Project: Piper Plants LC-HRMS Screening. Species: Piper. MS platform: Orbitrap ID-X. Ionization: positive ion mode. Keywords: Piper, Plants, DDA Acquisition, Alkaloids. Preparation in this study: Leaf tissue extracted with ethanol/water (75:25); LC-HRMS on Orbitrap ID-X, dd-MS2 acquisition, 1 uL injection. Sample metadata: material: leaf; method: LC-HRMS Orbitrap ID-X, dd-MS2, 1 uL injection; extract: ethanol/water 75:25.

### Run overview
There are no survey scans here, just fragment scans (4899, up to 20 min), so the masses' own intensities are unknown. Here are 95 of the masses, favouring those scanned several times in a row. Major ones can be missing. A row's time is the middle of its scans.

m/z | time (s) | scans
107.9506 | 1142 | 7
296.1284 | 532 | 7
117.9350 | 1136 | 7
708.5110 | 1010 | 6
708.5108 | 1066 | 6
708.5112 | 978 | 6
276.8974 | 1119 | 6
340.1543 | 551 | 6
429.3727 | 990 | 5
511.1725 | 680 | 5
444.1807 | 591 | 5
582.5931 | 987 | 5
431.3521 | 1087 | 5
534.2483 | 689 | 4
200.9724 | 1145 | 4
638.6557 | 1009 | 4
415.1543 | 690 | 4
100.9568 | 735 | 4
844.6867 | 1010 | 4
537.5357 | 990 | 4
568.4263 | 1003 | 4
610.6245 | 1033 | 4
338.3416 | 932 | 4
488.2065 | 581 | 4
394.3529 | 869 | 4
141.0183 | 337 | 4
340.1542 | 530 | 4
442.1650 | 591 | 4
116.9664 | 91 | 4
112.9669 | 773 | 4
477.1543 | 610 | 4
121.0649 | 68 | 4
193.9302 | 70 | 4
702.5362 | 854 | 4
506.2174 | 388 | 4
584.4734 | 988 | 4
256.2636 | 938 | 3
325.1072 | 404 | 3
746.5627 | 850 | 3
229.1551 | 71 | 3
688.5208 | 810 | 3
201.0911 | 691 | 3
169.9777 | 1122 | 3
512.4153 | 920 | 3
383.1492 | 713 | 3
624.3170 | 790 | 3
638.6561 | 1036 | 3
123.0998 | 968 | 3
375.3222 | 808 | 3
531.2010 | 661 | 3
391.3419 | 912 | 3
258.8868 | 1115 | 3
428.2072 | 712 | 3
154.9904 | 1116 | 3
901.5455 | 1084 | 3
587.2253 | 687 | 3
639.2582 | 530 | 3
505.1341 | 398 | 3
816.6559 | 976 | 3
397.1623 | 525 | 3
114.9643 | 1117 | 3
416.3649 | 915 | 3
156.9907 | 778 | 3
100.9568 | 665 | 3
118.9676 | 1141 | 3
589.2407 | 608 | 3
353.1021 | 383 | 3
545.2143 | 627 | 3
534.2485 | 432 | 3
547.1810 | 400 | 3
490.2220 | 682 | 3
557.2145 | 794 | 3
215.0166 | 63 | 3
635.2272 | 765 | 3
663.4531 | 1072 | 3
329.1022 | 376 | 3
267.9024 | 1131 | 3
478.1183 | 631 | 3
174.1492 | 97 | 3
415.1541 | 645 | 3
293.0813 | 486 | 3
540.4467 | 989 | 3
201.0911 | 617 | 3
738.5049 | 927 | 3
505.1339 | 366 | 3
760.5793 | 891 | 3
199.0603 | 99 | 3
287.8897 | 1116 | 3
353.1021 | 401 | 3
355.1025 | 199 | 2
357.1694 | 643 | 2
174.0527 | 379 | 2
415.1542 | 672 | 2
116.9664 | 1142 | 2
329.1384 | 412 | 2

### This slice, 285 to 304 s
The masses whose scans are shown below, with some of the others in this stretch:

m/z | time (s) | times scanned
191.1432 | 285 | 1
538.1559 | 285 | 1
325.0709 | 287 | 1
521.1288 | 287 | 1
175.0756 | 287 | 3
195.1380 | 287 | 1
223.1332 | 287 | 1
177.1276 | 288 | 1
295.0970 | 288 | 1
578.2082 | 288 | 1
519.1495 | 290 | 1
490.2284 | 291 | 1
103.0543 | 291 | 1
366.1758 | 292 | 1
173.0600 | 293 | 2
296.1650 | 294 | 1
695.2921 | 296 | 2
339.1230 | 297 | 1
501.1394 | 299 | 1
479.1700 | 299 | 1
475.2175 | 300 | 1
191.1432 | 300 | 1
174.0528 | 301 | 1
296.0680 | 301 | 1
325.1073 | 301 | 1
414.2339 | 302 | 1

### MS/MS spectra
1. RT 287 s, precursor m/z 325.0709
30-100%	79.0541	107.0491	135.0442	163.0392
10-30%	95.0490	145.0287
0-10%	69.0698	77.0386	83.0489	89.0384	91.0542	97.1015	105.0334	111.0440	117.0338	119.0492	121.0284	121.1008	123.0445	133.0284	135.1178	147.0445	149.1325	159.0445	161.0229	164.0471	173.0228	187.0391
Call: Composition C18H13O6+; not identified further. Confidence 0.94.
Peak assignments:
187.0391 C11H7O3+
163.0392 C9H7O3+
161.0229 C9H5O3+
159.0445 C10H7O2+
145.0287 C9H5O2+
135.0442 C8H7O2+
133.0284 C8H5O2+
123.0445 C7H7O2+
119.0492 C8H7O+
117.0338 C8H5O+
111.0440 C6H7O2+
107.0491 C7H7O+
95.0490 C6H7O+
91.0542 C7H7+
89.0384 C7H5+
79.0541 C6H7+
77.0386 C6H5+

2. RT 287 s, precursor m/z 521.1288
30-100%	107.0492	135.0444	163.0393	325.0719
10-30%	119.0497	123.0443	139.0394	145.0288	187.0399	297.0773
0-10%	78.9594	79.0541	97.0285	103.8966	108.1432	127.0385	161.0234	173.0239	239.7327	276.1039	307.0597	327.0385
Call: Tentative composition C24H25O13+. This ion alone may not settle the call. Confidence 0.70.
Peak assignments:
307.0597 C18H11O5+
163.0393 C9H7O3+
161.0234 C9H5O3+
145.0288 C9H5O2+
139.0394 C7H7O3+
135.0444 C8H7O2+
127.0385 C6H7O3+
123.0443 C7H7O2+
119.0497 C8H7O+
107.0492 C7H7O+
97.0285 C5H5O2+
79.0541 C6H7+

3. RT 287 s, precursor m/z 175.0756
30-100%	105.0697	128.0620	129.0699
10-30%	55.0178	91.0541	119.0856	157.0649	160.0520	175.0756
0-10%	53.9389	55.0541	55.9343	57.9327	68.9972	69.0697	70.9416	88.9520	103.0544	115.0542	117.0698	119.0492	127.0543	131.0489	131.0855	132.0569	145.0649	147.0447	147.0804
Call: Composition C11H11O2+; not identified further. Confidence 1.00.
Peak assignments:
175.0756 C11H11O2+ (precursor)
160.0520 C10H8O2+•
157.0649 C11H9O+
147.0804 C10H11O+
145.0649 C10H9O+
129.0699 C10H9+
128.0620 C10H8+•
119.0856 C9H11+
119.0492 C8H7O+
117.0698 C9H9+
105.0697 C8H9+
91.0541 C7H7+
55.0178 C3H3O+

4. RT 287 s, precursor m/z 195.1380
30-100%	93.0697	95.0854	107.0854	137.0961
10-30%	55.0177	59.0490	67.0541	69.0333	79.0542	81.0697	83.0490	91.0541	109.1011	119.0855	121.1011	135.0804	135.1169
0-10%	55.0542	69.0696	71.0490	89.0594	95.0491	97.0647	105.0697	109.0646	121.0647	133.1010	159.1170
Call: Composition C12H19O2+; not identified further. Confidence 1.00.
Peak assignments:
159.1170 C12H15+
137.0961 C9H13O+
135.1169 C10H15+
135.0804 C9H11O+
133.1010 C10H13+
121.1011 C9H13+
121.0647 C8H9O+
119.0855 C9H11+
109.1011 C8H13+
109.0646 C7H9O+
107.0854 C8H11+
105.0697 C8H9+
97.0647 C6H9O+
95.0854 C7H11+
95.0491 C6H7O+
93.0697 C7H9+
91.0541 C7H7+
83.0490 C5H7O+
81.0697 C6H9+
79.0542 C6H7+
71.0490 C4H7O+
69.0696 C5H9+
69.0333 C4H5O+
67.0541 C5H7+
59.0490 C3H7O+
55.0542 C4H7+
55.0177 C3H3O+

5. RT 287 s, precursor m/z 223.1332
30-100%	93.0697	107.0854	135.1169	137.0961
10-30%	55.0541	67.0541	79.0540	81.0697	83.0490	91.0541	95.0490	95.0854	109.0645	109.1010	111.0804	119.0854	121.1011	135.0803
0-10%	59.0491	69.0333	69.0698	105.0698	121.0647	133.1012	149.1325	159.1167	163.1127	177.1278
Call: Ion C13H19O3+, likely [M+H]+ of C13H18O3; structure open. Confidence 0.93.
Peak assignments:
177.1278 C12H17O+
159.1167 C12H15+
149.1325 C11H17+
137.0961 C9H13O+
135.1169 C10H15+
135.0803 C9H11O+
133.1012 C10H13+
121.1011 C9H13+
121.0647 C8H9O+
119.0854 C9H11+
111.0804 C7H11O+
109.1010 C8H13+
109.0645 C7H9O+
107.0854 C8H11+
105.0698 C8H9+
95.0854 C7H11+
95.0490 C6H7O+
93.0697 C7H9+
91.0541 C7H7+
83.0490 C5H7O+
81.0697 C6H9+
79.0540 C6H7+
69.0698 C5H9+
69.0333 C4H5O+
67.0541 C5H7+
59.0491 C3H7O+
55.0541 C4H7+

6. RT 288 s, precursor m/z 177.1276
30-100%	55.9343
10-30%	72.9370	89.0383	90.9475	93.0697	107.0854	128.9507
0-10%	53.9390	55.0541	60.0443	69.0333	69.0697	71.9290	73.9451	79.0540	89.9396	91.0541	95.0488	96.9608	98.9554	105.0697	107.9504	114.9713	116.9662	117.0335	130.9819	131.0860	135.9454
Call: Composition C12H17O+; not identified further. This ion alone may not settle the call. Some main peaks are unassigned, so the spectrum may be mixed.

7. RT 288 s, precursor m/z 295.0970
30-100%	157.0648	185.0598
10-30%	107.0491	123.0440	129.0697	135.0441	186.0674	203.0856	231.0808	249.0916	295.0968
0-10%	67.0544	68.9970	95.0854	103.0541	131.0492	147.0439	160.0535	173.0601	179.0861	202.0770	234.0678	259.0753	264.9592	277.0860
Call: Ion C18H15O4+, likely [M+H]+ of C18H14O4; structure open. Confidence 0.79.
Peak assignments:
295.0968 C18H15O4+ (precursor)
277.0860 C18H13O3+
249.0916 C17H13O2+
231.0808 C17H11O+
203.0856 C16H11+
186.0674 C12H10O2+•
185.0598 C12H9O2+
179.0861 C14H11+
173.0601 C11H9O2+
157.0648 C11H9O+
147.0439 C9H7O2+
135.0441 C8H7O2+
129.0697 C10H9+
123.0440 C7H7O2+
107.0491 C7H7O+
103.0541 C8H7+
68.9970 C3HO2+
Candidates for C18H14O4 [M+H]+, with the chance of each:
Oc1ccc(C=Cc2cc(O)c3c(O)cccc3c2)cc1O (in silico), p=0.06
Oc1ccc(C=Cc2cc(O)c(O)c3ccccc23)cc1O (in silico), p=0.04
none of these, p=0.90

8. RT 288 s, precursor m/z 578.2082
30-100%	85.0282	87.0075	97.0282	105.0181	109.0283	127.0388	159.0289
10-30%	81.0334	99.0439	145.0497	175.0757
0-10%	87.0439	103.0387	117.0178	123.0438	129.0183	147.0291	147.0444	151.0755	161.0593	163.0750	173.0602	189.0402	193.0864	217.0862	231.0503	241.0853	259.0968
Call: Ion C24H36NO15+, likely [M+NH4]+ of C24H32O15; structure open. Confidence 0.98.
Peak assignments:
259.0968 C15H15O4+
231.0503 C9H11O7+
217.0862 C13H13O3+
175.0757 C11H11O2+
159.0289 C6H7O5+
145.0497 C6H9O4+
129.0183 C5H5O4+
127.0388 C6H7O3+
123.0438 C7H7O2+
109.0283 C6H5O2+
105.0181 C3H5O4+
99.0439 C5H7O2+
97.0282 C5H5O2+
87.0075 C3H3O3+
85.0282 C4H5O2+
81.0334 C5H5O+

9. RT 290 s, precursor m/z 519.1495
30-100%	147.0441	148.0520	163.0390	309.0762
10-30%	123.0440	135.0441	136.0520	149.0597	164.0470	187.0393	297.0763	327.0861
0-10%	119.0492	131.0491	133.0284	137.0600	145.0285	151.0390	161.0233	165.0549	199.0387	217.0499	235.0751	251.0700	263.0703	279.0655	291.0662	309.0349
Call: Ion C25H27O12+, likely [M+H]+ of C25H26O12; structure open. Confidence 0.82.
Peak assignments:
327.0861 C18H15O6+
309.0762 C18H13O5+
297.0763 C17H13O5+
279.0655 C17H11O4+
263.0703 C17H11O3+
217.0499 C12H9O4+
199.0387 C12H7O3+
187.0393 C11H7O3+
164.0470 C9H8O3+•
163.0390 C9H7O3+
161.0233 C9H5O3+
151.0390 C8H7O3+
149.0597 C9H9O2+
148.0520 C9H8O2+•
147.0441 C9H7O2+
145.0285 C9H5O2+
136.0520 C8H8O2+•
135.0441 C8H7O2+
133.0284 C8H5O2+
131.0491 C9H7O+
123.0440 C7H7O2+

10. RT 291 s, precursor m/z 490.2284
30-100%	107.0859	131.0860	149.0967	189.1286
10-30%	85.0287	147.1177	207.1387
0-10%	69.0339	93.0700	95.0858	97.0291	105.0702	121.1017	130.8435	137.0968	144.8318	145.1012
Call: Ion C22H36NO11+, likely [M+NH4]+ of C22H32O11; structure open. Confidence 0.97.
Peak assignments:
207.1387 C13H19O2+
149.0967 C10H13O+
145.1012 C11H13+
137.0968 C9H13O+
131.0860 C10H11+
121.1017 C9H13+
107.0859 C8H11+
105.0702 C8H9+
97.0291 C5H5O2+
95.0858 C7H11+
93.0700 C7H9+
85.0287 C4H5O2+
69.0339 C4H5O+

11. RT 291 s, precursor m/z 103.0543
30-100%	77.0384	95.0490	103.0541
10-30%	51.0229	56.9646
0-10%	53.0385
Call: Composition C8H7+; not identified further. Some main peaks are unassigned, so the spectrum may be mixed.

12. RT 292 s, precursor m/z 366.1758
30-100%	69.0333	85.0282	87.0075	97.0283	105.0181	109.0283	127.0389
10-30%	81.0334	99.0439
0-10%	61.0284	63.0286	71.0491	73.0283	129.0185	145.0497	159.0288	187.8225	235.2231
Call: Ion C15H28NO9+, likely [M+NH4]+ of C15H24O9; structure open. Confidence 0.98.
Peak assignments:
159.0288 C6H7O5+
145.0497 C6H9O4+
127.0389 C6H7O3+
109.0283 C6H5O2+
105.0181 C3H5O4+
99.0439 C5H7O2+
97.0283 C5H5O2+
87.0075 C3H3O3+
85.0282 C4H5O2+
81.0334 C5H5O+
73.0283 C3H5O2+
69.0333 C4H5O+
61.0284 C2H5O2+
Candidates for C15H24O9 [M+NH4]+, with the chance of each:
CCC=CCCOC1OC(COC(=O)CC(=O)O)C(O)C(O)C1O, p=0.43
none of these, p=0.57

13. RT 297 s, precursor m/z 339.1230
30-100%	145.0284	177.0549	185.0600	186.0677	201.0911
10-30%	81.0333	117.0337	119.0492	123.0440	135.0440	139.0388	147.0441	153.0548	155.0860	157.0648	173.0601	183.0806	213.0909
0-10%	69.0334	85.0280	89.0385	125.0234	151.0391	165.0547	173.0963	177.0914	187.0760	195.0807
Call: Composition C20H19O5+; not identified further. Confidence 0.99.
Peak assignments:
213.0909 C14H13O2+
201.0911 C13H13O2+
195.0807 C14H11O+
187.0760 C12H11O2+
186.0677 C12H10O2+•
185.0600 C12H9O2+
183.0806 C13H11O+
177.0914 C11H13O2+
177.0549 C10H9O3+
173.0963 C12H13O+
173.0601 C11H9O2+
165.0547 C9H9O3+
157.0648 C11H9O+
155.0860 C12H11+
153.0548 C8H9O3+
151.0391 C8H7O3+
147.0441 C9H7O2+
145.0284 C9H5O2+
139.0388 C7H7O3+
135.0440 C8H7O2+
125.0234 C6H5O3+
123.0440 C7H7O2+
119.0492 C8H7O+
117.0337 C8H5O+
89.0385 C7H5+
85.0280 C4H5O2+
81.0333 C5H5O+
69.0334 C4H5O+

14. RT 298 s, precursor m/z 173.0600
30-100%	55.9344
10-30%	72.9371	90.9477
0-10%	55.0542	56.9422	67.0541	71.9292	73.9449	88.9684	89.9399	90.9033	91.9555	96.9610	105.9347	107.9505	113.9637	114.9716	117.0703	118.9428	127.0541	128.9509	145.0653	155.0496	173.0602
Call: Tentative composition C11H9O2+. This spectrum alone may not be enough to confirm it. Some main peaks are unassigned, so the spectrum may be mixed.

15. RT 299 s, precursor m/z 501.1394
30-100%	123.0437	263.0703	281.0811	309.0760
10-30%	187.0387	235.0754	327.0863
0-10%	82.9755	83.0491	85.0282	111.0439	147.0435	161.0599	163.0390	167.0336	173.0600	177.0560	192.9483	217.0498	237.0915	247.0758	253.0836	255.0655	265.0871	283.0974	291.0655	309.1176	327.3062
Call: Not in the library, but it fragments like Chlorogenic Acid (O=C(C=Cc1ccc(O)c(O)c1)OC1CC(O)(C(=O)O)CC(O)C1O) offset by +146.0368 = +C9H6O2. Formula C25H24O11, [M+H]+. The link is tentative.
Peak assignments:
327.0863 C18H15O6+
309.0760 C18H13O5+
281.0811 C17H13O4+
263.0703 C17H11O3+
235.0754 C16H11O2+
163.0390 C9H7O3+
85.0282 C4H5O2+
83.0491 C5H7O+

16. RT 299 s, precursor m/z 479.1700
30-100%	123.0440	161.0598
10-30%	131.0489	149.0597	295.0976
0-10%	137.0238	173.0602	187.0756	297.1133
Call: Tentative composition C27H27O8+. Confidence 0.78.
Peak assignments:
187.0756 C12H11O2+
173.0602 C11H9O2+
161.0598 C10H9O2+
149.0597 C9H9O2+
137.0238 C7H5O3+
131.0489 C9H7O+
123.0440 C7H7O2+

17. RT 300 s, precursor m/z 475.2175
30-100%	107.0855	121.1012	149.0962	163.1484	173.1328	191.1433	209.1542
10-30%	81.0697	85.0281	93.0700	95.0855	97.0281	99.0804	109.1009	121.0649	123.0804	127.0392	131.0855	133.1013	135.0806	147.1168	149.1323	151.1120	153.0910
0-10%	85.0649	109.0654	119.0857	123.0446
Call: Composition C22H35O11+; not identified further. Confidence 1.00.
Peak assignments:
209.1542 C13H21O2+
191.1433 C13H19O+
173.1328 C13H17+
163.1484 C12H19+
153.0910 C9H13O2+
151.1120 C10H15O+
149.1323 C11H17+
149.0962 C10H13O+
147.1168 C11H15+
135.0806 C9H11O+
133.1013 C10H13+
131.0855 C10H11+
127.0392 C6H7O3+
123.0804 C8H11O+
123.0446 C7H7O2+
121.1012 C9H13+
121.0649 C8H9O+
119.0857 C9H11+
109.1009 C8H13+
109.0654 C7H9O+
107.0855 C8H11+
99.0804 C6H11O+
97.0281 C5H5O2+
95.0855 C7H11+
93.0700 C7H9+
85.0649 C5H9O+
85.0281 C4H5O2+
81.0697 C6H9+

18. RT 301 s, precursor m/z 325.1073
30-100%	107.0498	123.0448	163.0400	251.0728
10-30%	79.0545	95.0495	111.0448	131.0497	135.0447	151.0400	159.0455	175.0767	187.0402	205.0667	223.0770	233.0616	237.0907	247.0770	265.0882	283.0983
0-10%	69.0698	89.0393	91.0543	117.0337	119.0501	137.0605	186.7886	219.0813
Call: Fragments with one fitting formula: 95.0495 C6H7O+, 91.0543 C7H7+, 79.0545 C6H7+, 69.0698 C5H9+.

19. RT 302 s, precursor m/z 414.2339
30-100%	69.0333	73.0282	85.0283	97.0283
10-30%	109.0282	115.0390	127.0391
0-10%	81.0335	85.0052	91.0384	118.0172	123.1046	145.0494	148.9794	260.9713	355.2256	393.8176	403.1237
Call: [M+NH4]+ of C17H32O10; a weak lead is hexyl 6-O-pentopyranosylhexopyranoside, CCCCCCOC1OC(COC2OCC(O)C(O)C2O)C(O)C(O)C1O or something close to it. Confidence 0.58. Likely class: Fatty Acyls.
Peak assignments:
145.0494 C6H9O4+
127.0391 C6H7O3+
115.0390 C5H7O3+
109.0282 C6H5O2+
97.0283 C5H5O2+
91.0384 C3H7O3+
85.0283 C4H5O2+
81.0335 C5H5O+
73.0282 C3H5O2+
69.0333 C4H5O+

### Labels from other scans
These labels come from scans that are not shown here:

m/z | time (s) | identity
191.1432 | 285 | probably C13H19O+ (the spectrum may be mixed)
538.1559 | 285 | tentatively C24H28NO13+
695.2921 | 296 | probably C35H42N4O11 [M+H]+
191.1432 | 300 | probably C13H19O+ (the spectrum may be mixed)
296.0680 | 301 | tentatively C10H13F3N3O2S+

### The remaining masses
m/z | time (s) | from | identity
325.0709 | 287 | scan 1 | C18H13O6+
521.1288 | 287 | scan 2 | tentatively C24H25O13+
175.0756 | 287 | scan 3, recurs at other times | C11H11O2+ (perhaps background, or a peak's tail)
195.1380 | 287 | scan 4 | C12H19O2+
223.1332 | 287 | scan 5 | probably C13H18O3 [M+H]+
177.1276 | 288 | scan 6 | probably C12H17O+ (the spectrum may be mixed)
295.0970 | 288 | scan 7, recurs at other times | probably C18H14O4 [M+H]+ (perhaps background, or a peak's tail)
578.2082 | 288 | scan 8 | probably C24H32O15 [M+NH4]+
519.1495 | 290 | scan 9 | probably C25H26O12 [M+H]+
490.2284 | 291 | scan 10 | probably C22H32O11 [M+NH4]+
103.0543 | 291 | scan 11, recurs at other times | probably C8H7+ (the spectrum may be mixed) (perhaps background, or a peak's tail)
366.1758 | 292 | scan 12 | probably C15H24O9 [M+NH4]+
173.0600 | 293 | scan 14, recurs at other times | tentatively C11H9O2+ (the spectrum may be mixed) (perhaps background, or a peak's tail)
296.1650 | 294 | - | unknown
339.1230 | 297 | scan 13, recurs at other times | C20H19O5+ (perhaps background, or a peak's tail)
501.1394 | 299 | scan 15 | probably C25H24O11 [M+H]+
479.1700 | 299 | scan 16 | tentatively C27H27O8+
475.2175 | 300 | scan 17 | C22H35O11+
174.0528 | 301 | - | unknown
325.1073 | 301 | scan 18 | unknown
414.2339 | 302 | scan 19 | tentatively hexyl 6-O-pentopyranosylhexopyranoside or an isomer, C17H32O10 [M+NH4]+